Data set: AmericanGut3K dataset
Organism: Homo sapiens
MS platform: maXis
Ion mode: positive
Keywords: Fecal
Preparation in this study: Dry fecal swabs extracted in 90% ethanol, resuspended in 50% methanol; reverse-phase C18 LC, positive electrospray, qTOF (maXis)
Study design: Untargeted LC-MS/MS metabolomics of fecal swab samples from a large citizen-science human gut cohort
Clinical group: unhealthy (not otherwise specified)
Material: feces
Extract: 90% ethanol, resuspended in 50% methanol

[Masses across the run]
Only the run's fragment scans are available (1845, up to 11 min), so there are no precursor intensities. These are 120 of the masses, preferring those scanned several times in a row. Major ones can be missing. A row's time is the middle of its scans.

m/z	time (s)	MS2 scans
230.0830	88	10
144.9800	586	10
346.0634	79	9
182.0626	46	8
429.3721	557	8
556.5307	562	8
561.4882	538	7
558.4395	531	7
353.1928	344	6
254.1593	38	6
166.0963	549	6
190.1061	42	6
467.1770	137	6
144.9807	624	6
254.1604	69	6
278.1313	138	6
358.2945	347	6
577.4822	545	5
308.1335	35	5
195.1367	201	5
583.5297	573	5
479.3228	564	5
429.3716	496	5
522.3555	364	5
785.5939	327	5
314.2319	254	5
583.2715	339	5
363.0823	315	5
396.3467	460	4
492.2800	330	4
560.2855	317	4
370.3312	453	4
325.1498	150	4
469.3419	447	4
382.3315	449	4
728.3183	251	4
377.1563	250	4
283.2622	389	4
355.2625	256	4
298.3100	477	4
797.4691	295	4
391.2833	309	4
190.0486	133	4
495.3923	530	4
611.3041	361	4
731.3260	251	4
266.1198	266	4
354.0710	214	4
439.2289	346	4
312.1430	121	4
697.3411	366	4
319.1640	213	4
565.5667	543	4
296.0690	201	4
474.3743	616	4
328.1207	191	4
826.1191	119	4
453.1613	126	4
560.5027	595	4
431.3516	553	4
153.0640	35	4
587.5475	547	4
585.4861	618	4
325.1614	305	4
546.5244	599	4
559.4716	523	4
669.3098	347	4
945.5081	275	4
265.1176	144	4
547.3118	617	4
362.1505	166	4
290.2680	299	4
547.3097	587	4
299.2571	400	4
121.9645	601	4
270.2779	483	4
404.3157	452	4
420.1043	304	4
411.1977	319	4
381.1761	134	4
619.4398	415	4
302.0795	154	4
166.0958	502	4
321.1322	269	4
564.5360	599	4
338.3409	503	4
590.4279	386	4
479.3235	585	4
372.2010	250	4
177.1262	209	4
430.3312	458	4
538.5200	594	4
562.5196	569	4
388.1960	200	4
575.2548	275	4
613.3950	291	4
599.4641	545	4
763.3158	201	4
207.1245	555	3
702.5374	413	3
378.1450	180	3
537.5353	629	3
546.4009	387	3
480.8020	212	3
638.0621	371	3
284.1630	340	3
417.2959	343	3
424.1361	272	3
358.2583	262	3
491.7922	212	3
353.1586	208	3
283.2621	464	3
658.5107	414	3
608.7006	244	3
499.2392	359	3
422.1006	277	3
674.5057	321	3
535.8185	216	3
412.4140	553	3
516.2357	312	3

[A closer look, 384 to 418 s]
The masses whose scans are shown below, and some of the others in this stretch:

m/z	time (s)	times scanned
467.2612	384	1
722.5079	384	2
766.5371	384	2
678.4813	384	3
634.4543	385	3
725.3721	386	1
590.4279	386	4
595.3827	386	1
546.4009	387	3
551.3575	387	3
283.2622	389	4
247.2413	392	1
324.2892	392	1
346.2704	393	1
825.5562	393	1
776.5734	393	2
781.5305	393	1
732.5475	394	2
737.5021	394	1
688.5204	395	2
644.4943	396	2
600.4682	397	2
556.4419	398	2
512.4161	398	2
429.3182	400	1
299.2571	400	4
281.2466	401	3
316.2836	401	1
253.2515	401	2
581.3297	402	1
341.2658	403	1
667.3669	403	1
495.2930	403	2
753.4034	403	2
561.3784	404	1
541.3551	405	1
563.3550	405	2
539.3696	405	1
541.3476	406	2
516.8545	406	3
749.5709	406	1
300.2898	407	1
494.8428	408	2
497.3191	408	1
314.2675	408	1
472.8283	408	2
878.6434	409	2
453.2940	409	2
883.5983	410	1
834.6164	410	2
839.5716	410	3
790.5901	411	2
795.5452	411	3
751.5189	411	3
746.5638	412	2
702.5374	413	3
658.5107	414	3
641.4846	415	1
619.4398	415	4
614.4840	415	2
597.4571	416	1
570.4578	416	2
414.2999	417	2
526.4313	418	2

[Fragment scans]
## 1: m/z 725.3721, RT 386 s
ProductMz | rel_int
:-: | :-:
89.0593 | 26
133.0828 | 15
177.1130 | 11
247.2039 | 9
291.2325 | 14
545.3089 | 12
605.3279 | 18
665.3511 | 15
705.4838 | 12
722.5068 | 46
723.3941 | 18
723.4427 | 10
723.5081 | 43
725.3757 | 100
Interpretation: Mass differences fit C2H4O2 to 665.3511, C6H12O6 to 545.3089. By mass alone: 89.0593 C4H9O2+. Often a marker: 89.0593 (polyethylene glycol unit); isomers are possible. No confident formula. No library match.

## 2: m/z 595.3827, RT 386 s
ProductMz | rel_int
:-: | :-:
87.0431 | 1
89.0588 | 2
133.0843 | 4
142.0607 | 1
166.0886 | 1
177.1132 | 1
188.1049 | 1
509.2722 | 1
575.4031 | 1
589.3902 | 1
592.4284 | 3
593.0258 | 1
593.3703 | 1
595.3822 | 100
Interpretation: Best ion formula, uncertain: C31H56NaO9+. Another ion of the same compound would help confirm this.

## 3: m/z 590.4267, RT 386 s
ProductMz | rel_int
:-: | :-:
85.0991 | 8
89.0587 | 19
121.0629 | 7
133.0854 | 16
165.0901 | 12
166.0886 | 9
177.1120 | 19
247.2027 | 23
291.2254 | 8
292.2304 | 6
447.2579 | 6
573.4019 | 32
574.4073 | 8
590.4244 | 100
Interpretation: Likely formula C31H56O9 ([M+NH4]+, ion C31H60NO9+). Confidence 0.73.
Ranked candidates for C31H56O9 [M+NH4]+: CCCCCCCCCc1ccc(OCCOCCOCCOCCOCCOCCOCCOCCO)cc1 (0.19) | CCCCCCC(C)(C)c1ccc(OCCOCCOCCOCCOCCOCCOCCOCCO)cc1 (0.10) | other (0.71)

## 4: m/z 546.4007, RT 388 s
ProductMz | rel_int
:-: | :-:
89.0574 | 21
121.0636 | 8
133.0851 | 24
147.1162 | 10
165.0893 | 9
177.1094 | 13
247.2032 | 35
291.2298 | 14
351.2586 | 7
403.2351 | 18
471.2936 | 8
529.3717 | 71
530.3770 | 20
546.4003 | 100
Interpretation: Mass differences fit NH3 to 529.3717. Likely formula C29H52O8 ([M+NH4]+, ion C29H56NO8+). Confidence 0.86.
Ranked candidates for C29H52O8 [M+NH4]+: CCCCCCC(C)(C)c1ccc(OCCOCCOCCOCCOCCOCCOCCO)cc1 (0.21) | CCCCCCCCCc1ccc(OCCOCCOCCOCCOCCOCCOCCO)cc1 (0.12) | other (0.67)

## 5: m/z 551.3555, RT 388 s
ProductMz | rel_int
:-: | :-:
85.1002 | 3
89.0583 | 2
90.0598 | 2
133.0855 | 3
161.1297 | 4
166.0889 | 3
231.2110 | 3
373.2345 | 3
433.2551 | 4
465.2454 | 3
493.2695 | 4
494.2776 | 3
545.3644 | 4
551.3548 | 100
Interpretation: Comes out with scan 4, and together they fit one molecule, C29H52O8, as [M+NH4]+ there and [M+Na]+ here. So this ion is probably C29H52NaO8+.

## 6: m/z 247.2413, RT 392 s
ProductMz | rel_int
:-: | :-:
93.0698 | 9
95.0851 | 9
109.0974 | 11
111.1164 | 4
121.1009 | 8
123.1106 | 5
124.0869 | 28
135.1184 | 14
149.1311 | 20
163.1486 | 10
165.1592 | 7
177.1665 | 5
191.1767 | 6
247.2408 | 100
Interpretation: Mass differences fit C4H8 to 191.1767. The ion is C18H31+. A better scan would help confirm this.

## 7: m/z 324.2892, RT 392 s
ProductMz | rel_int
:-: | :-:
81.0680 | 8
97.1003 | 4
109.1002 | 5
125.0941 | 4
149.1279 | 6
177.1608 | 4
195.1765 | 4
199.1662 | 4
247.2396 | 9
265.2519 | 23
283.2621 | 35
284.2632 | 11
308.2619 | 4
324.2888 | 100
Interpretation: Best ion formula, uncertain: C20H38NO2+. Confidence 0.64.

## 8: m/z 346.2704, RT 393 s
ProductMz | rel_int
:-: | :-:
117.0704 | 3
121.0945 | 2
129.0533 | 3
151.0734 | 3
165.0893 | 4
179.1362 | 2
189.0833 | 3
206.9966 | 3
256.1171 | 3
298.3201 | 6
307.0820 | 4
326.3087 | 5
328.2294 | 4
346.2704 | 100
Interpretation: Best ion formula, uncertain: C22H36NO2+. A better scan would help confirm this.

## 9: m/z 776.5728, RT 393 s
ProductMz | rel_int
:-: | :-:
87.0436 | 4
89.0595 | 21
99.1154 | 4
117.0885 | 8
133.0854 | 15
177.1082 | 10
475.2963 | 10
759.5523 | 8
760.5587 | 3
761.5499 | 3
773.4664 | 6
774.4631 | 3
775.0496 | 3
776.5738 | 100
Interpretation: Best ion formula, uncertain: C38H82NO14+. A better scan would help confirm this. Confidence 0.72.
Ranked candidates for C38H78O14 [M+NH4]+: CCCCCCCCCCCCOCCOCCOCCOCCOCCOCCOCCOCCOCCOCCOCCOCCOCCO (0.32) | other (0.68)

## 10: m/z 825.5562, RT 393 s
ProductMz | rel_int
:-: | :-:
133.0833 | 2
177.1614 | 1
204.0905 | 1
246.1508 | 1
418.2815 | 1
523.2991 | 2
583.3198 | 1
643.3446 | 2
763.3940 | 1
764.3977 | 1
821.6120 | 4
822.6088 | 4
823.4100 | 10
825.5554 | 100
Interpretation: Best ion formula, uncertain: C40H82NaO15+. Another ion of the same compound would help confirm this.

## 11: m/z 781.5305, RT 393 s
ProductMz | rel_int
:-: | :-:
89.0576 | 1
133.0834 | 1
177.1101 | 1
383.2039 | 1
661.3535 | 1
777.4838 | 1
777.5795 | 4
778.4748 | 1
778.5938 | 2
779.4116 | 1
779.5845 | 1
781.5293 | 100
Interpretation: Best ion formula, uncertain: C38H78NaO14+. Another ion of the same compound would help confirm this.

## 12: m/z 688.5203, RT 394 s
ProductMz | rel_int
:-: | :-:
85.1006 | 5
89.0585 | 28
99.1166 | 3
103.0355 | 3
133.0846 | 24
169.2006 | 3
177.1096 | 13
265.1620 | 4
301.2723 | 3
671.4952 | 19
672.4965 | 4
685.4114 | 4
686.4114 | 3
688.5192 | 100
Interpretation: Mass differences fit NH3 to 671.4952. Likely formula C34H70O12 ([M+NH4]+, ion C34H74NO12+). Confidence 0.84. Class: Organooxygen compounds.
Ranked candidates for C34H70O12 [M+NH4]+: CCCCCCCCCCCCOCCOCCOCCOCCOCCOCCOCCOCCOCCOCCOCCO (0.48) | other (0.52)

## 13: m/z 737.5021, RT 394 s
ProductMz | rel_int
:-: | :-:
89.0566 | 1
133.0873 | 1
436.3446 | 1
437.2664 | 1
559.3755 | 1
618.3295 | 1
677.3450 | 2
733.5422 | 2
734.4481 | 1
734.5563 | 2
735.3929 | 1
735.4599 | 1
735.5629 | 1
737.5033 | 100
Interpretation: Best ion formula, uncertain: C36H74NaO13+. Another ion of the same compound would help confirm this.

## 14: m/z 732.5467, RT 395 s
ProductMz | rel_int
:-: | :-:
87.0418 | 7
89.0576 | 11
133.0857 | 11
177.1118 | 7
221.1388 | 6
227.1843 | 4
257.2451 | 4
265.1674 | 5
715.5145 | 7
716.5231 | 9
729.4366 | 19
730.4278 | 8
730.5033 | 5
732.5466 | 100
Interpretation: Mass differences fit NH3 to 715.5145. Best ion formula, uncertain: C36H78NO13+. Confidence 0.74.

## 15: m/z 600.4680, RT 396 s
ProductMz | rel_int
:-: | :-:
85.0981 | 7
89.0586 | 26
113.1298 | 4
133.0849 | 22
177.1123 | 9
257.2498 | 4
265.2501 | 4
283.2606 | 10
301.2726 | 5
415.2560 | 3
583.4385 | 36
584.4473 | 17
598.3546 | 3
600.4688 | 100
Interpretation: Mass differences fit NH3 to 583.4385. Likely Polidocanol, CCCCCCCCCCCCOCCOCCOCCOCCOCCOCCOCCOCCOCCO or a close isomer (C30H62O10, [M+NH4]+). Confidence 0.79.
Ranked candidates for C30H62O10 [M+NH4]+: Polidocanol, CCCCCCCCCCCCOCCOCCOCCOCCOCCOCCOCCOCCOCCO (0.47) | other (0.53)

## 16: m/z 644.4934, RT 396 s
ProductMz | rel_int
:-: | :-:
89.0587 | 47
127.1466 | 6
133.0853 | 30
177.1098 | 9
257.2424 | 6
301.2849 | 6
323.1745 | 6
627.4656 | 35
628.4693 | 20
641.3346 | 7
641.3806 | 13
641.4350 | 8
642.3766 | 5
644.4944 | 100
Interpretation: Mass differences fit NH3 to 627.4656. [M+NH4]+ of C32H66O11; a weak lead is CCCCCCCCCCCCOCCOCCOCCOCCOCCOCCOCCOCCOCCOCCO or something close to it. Confidence 0.64.

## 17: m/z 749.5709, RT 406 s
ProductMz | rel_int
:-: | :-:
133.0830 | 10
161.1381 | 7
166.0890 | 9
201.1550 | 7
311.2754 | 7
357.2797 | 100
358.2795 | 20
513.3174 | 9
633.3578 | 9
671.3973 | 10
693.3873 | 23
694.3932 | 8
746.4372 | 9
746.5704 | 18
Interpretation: The ion is C48H77O6+. A better scan would help confirm this.

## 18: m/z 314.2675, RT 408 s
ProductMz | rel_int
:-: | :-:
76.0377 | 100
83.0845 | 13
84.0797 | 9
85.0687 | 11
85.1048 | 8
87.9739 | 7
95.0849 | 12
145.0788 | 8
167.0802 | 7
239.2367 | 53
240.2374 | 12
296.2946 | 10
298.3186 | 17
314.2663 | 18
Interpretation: Mass differences fit C2H5NO2 to 239.2367. [M+H]+ of C18H35NO3; a weak lead is N-palmitoylglycine, CCCCCCCCCCCCCCCC(=O)NCC(=O)O or something close to it. Confidence 0.52. Class: Carboxylic acids and derivatives. A better scan would help confirm this.

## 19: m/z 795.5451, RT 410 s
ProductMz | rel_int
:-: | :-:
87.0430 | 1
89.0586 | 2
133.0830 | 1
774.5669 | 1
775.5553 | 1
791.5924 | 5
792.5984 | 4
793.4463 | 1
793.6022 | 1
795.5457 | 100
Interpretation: Best ion formula, uncertain: C39H80NaO14+. Another ion of the same compound would help confirm this.

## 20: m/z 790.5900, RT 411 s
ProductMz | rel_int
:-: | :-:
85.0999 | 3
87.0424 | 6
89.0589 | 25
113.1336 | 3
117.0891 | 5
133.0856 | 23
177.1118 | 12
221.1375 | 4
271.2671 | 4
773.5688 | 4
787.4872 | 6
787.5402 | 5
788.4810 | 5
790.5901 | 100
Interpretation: Likely formula C39H80O14 ([M+NH4]+, ion C39H84NO14+). Confidence 0.87. Class: Organooxygen compounds. A better scan would help confirm this.
Ranked candidates for C39H80O14 [M+NH4]+: CCCCCCCCCCCCCOCCOCCOCCOCCOCCOCCOCCOCCOCCOCCOCCOCCOCCO (0.28) | other (0.72)

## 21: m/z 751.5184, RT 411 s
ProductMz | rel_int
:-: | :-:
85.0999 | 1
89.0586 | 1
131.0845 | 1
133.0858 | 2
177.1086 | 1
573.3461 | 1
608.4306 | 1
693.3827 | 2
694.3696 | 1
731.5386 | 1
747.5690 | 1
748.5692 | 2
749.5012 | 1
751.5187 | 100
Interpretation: Best ion formula, uncertain: C37H76NaO13+. Another ion of the same compound would help confirm this.

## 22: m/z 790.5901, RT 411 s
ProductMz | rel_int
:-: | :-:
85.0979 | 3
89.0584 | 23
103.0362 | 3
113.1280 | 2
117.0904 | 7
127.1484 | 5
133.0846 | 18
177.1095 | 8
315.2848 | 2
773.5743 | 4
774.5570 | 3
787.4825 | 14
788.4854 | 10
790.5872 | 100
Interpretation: Likely formula C39H80O14 ([M+NH4]+, ion C39H84NO14+). A better scan would help confirm this. Confidence 0.81.
Ranked candidates for C39H80O14 [M+NH4]+: CCCCCCCCCCCCCOCCOCCOCCOCCOCCOCCOCCOCCOCCOCCOCCOCCOCCO (0.30) | CC(C)CCCCCCCCCCOCCOCCOCCOCCOCCOCCOCCOCCOCCOCCOCCOCCOCCO (0.05) | other (0.65)

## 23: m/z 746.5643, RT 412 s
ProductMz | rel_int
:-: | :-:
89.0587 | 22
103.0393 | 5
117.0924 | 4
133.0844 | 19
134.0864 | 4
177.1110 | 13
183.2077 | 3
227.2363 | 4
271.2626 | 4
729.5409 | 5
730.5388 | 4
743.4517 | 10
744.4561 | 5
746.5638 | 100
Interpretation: Best ion formula, uncertain: C37H80NO13+. Confidence 0.56.
Ranked candidates for C37H76O13 [M+NH4]+: CCCCCCCCCCCCCOCCOCCOCCOCCOCCOCCOCCOCCOCCOCCOCCOCCO (0.21) | CC(C)CCCCCCCCCCOCCOCCOCCOCCOCCOCCOCCOCCOCCOCCOCCOCCO (0.03) | other (0.76)

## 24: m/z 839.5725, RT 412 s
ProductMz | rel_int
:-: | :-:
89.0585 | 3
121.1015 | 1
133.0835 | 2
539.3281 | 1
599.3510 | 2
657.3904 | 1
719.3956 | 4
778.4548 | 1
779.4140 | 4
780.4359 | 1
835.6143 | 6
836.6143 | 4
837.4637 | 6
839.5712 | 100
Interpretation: Best ion formula, uncertain: C41H84NaO15+. Another ion of the same compound would help confirm this.

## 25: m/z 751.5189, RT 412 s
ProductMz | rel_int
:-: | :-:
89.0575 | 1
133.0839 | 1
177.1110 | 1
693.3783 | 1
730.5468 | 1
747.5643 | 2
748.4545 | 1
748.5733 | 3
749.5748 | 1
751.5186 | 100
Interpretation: The ion is C37H76NaO13+. Another ion of the same compound would help confirm this.

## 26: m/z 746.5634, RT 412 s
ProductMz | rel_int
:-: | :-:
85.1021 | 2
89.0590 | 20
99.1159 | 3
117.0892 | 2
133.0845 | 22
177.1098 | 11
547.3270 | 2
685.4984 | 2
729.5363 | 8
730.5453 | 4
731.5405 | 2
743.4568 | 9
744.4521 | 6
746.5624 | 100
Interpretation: Mass differences fit NH3 to 729.5363. Likely formula C37H76O13 ([M+NH4]+, ion C37H80NO13+). Confidence 0.74.
Ranked candidates for C37H76O13 [M+NH4]+: CCCCCCCCCCCCCOCCOCCOCCOCCOCCOCCOCCOCCOCCOCCOCCOCCO (0.35) | CC(C)CCCCCCCCCCOCCOCCOCCOCCOCCOCCOCCOCCOCCOCCOCCOCCO (0.03) | other (0.62)

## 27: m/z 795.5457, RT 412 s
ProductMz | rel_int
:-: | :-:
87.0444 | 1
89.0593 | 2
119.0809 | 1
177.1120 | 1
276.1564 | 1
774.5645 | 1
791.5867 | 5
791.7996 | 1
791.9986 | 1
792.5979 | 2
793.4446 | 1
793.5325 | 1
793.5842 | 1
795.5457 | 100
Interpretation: Elutes with scan 20, and together they fit one molecule, C39H80O14, as [M+NH4]+ there and [M+Na]+ here. The ion is then C39H80NaO14+.

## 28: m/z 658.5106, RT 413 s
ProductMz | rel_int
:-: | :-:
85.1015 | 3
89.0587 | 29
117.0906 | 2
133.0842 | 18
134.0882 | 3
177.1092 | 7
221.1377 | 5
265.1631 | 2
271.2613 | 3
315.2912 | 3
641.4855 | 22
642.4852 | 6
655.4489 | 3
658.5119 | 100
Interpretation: Mass differences fit NH3 to 641.4855. By mass alone: 89.0587 C4H9O2+, 85.1015 C6H13+. Often a marker: 89.0587 (polyethylene glycol unit); isomers are possible. No confident formula. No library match.

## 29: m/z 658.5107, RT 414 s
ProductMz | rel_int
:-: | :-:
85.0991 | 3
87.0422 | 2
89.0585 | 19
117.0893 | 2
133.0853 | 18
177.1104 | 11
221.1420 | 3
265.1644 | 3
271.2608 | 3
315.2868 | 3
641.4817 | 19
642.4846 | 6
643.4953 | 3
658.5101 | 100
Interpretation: Mass differences fit NH3 to 641.4817. [M+NH4]+ of C33H68O11; a weak lead is C13-Alcohol-10-ethoxylate, CCCCCCCCCCCCCOCCOCCOCCOCCOCCOCCOCCOCCOCCOCCO or something close to it. Confidence 0.52. Class: Organooxygen compounds.
Ranked candidates for C33H68O11 [M+NH4]+: C13-Alcohol-10-ethoxylate, CCCCCCCCCCCCCOCCOCCOCCOCCOCCOCCOCCOCCOCCOCCO (0.40) | CC(C)CCCCCCCCCCOCCOCCOCCOCCOCCOCCOCCOCCOCCOCCO (0.07) | other (0.53)

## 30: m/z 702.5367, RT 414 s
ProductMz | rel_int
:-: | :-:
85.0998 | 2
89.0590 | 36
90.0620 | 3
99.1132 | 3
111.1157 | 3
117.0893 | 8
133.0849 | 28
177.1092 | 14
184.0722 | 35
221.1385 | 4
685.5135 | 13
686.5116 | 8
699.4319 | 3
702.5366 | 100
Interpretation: Level 4: C39H77NO7P+.

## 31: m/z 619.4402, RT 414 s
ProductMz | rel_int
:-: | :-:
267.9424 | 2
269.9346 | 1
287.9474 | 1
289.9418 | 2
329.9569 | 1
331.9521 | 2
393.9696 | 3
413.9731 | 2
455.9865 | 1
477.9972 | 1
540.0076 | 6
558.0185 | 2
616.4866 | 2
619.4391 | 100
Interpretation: Best ion formula, uncertain: C31H64NaO10+. Another ion of the same compound would help confirm this.

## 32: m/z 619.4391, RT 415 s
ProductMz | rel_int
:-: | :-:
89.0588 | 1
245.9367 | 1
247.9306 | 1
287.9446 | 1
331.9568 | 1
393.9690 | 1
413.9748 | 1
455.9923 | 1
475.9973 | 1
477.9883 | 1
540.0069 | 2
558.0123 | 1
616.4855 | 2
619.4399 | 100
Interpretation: The ion is C31H64NaO10+. Another ion of the same compound would help confirm this.

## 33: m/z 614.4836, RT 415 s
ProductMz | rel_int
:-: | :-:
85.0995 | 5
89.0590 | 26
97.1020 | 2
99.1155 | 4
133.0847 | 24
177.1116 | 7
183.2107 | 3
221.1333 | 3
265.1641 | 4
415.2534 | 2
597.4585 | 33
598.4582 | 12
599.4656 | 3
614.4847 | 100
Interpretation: Mass differences fit NH3 to 597.4585. The ion is C31H68NO10+. Confidence 0.98. Class: Organooxygen compounds.

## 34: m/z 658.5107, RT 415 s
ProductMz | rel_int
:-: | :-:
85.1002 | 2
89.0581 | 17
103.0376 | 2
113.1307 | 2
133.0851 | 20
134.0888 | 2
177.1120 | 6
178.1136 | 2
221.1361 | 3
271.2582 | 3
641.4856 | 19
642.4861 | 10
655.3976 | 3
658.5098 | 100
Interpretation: Mass differences fit NH3 to 641.4856. [M+NH4]+ of C33H68O11; a weak lead is C13-Alcohol-10-ethoxylate, CCCCCCCCCCCCCOCCOCCOCCOCCOCCOCCOCCOCCOCCOCCO or something close to it. Confidence 0.52. Class: Organooxygen compounds.
Ranked candidates for C33H68O11 [M+NH4]+: C13-Alcohol-10-ethoxylate, CCCCCCCCCCCCCOCCOCCOCCOCCOCCOCCOCCOCCOCCOCCO (0.40) | CC(C)CCCCCCCCCCOCCOCCOCCOCCOCCOCCOCCOCCOCCOCCO (0.07) | other (0.53)

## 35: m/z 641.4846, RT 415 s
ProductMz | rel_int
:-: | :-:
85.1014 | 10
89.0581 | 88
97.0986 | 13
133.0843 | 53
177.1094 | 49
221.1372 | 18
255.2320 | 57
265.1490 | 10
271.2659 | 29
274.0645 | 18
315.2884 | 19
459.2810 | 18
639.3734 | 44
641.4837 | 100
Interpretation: Elutes with scan 29, and the two masses fit one molecule, C33H68O11, as [M+NH4]+ there and [M+H]+ here. The ion is then C33H69O11+.
Ranked candidates for C33H68O11 [M+H]+: C13-Alcohol-10-ethoxylate, CCCCCCCCCCCCCOCCOCCOCCOCCOCCOCCOCCOCCOCCOCCO (0.33) | other (0.67)

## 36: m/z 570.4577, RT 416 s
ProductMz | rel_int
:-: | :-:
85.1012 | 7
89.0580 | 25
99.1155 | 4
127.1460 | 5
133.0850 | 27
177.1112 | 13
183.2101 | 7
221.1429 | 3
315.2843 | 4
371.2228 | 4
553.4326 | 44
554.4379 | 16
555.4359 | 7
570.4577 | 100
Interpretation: Mass differences fit NH3 to 553.4326. Likely formula C29H60O9 ([M+NH4]+, ion C29H64NO9+). Confidence 0.94. Class: Organooxygen compounds.
Ranked candidates for C29H60O9 [M+NH4]+: CCCCCCCCCCCCCOCCOCCOCCOCCOCCOCCOCCOCCO (0.33) | CC(C)CCCCCCCCCCOCCOCCOCCOCCOCCOCCOCCOCCO (0.07) | other (0.60)

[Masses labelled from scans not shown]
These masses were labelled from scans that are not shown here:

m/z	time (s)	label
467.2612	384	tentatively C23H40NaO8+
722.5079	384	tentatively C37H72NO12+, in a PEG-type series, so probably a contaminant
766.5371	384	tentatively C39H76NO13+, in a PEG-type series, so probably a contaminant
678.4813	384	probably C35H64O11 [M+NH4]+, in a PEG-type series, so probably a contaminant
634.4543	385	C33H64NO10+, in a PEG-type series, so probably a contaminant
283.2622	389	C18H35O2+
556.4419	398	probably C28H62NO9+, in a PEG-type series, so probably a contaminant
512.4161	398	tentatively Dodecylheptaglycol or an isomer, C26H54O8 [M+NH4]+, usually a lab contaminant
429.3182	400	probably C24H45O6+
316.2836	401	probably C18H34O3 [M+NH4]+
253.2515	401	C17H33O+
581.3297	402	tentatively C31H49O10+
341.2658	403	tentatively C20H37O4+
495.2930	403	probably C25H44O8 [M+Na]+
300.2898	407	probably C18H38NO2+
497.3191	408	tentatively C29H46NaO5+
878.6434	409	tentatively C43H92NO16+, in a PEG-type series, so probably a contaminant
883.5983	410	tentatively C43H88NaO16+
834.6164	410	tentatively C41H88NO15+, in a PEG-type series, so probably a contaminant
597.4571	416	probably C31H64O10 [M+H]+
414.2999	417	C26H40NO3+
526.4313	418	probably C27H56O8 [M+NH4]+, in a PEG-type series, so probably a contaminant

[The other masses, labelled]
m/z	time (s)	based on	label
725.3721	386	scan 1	unlabelled
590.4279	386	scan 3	probably C31H56O9 [M+NH4]+, in a PEG-type series, so probably a contaminant
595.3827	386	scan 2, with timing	probably [M+Na]+ of the molecule that gives 590.4279 (C31H56O9), in a PEG-type series, so probably a contaminant
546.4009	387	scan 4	probably C29H52O8 [M+NH4]+, in a PEG-type series, so probably a contaminant
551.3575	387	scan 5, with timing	probably [M+Na]+ of the molecule that gives 546.4009 (C29H52O8), in a PEG-type series, so probably a contaminant
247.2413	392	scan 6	probably C18H31+
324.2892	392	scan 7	tentatively C20H38NO2+
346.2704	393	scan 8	tentatively C22H36NO2+
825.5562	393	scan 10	tentatively C40H82NaO15+
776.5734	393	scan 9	tentatively C38H82NO14+, in a PEG-type series, so probably a contaminant
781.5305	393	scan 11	tentatively C38H78NaO14+
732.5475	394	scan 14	tentatively C36H78NO13+, in a PEG-type series, so probably a contaminant
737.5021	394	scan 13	tentatively C36H74NaO13+
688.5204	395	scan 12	probably C34H70O12 [M+NH4]+, in a PEG-type series, so probably a contaminant
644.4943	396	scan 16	tentatively CCCCCCCCCCCCOCCOCCOCCOCCOCCOCCOCCOCCOCCOCCO or an isomer, C32H66O11 [M+NH4]+, usually a lab contaminant
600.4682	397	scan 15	likely Polidocanol or an isomer, C30H62O10 [M+NH4]+, usually a lab contaminant
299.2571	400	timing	probably [M+H]+ of the molecule that gives 316.2836 (C18H34O3)
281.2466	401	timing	probably [M+H-H2O]+ of the molecule that gives 316.2836 (C18H34O3)
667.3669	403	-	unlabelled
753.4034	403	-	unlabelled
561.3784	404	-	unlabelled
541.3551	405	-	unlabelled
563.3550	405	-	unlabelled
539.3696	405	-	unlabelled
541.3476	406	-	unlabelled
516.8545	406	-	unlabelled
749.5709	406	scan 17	probably C48H77O6+
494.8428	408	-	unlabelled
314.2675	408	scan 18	tentatively N-palmitoylglycine or an isomer, C18H35NO3 [M+H]+
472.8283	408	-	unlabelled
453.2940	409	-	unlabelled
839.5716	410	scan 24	tentatively C41H84NaO15+
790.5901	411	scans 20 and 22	probably C39H80O14 [M+NH4]+, in a PEG-type series, so probably a contaminant
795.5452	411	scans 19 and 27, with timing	probably [M+Na]+ of the molecule that gives 790.5901 (C39H80O14), in a PEG-type series, so probably a contaminant
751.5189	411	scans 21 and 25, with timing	probably [M+Na]+ of the molecule that gives 746.5638 (C37H76O13), in a PEG-type series, so probably a contaminant
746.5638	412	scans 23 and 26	probably C37H76O13 [M+NH4]+, in a PEG-type series, so probably a contaminant
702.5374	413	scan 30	C39H77NO7P+, in a PEG-type series, so probably a contaminant
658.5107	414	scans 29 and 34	tentatively C13-Alcohol-10-ethoxylate or an isomer, C33H68O11 [M+NH4]+, usually a lab contaminant
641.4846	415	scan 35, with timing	probably [M+H]+ of the molecule that gives 658.5107 (tentatively C13-Alcohol-10-ethoxylate or an isomer), usually a lab contaminant
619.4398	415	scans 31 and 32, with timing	probably [M+Na]+ of the molecule that gives 597.4571 (C31H64O10)
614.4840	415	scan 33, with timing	probably [M+NH4]+ of the molecule that gives 597.4571 (C31H64O10)
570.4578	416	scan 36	probably C29H60O9 [M+NH4]+, in a PEG-type series, so probably a contaminant

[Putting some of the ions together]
- At 386 s, 2 masses probably come from one molecule, C31H56O9, in a PEG-type series, so probably a contaminant: 590.4279 [M+NH4]+ and 595.3827 [M+Na]+.
- At 387 s, 2 masses probably come from one molecule, C29H52O8, in a PEG-type series, so probably a contaminant: 546.4009 [M+NH4]+ and 551.3575 [M+Na]+.
- At 401 s, 3 masses probably come from one molecule, C18H34O3: 316.2836 [M+NH4]+, 299.2571 [M+H]+ and 281.2466 [M+H-H2O]+.
- At 411 s, 2 masses probably come from one molecule, C39H80O14, in a PEG-type series, so probably a contaminant: 790.5901 [M+NH4]+ and 795.5452 [M+Na]+.
- At 412 s, 2 masses probably come from one molecule, C37H76O13, in a PEG-type series, so probably a contaminant: 746.5638 [M+NH4]+ and 751.5189 [M+Na]+.
- At 414 s, 2 masses probably come from one molecule, tentatively C13-Alcohol-10-ethoxylate or an isomer (C33H68O11), usually a lab contaminant: 658.5107 [M+NH4]+ and 641.4846 [M+H]+.
- At 416 s, 3 masses probably come from one molecule, C31H64O10: 597.4571 [M+H]+, 619.4398 [M+Na]+ and 614.4840 [M+NH4]+.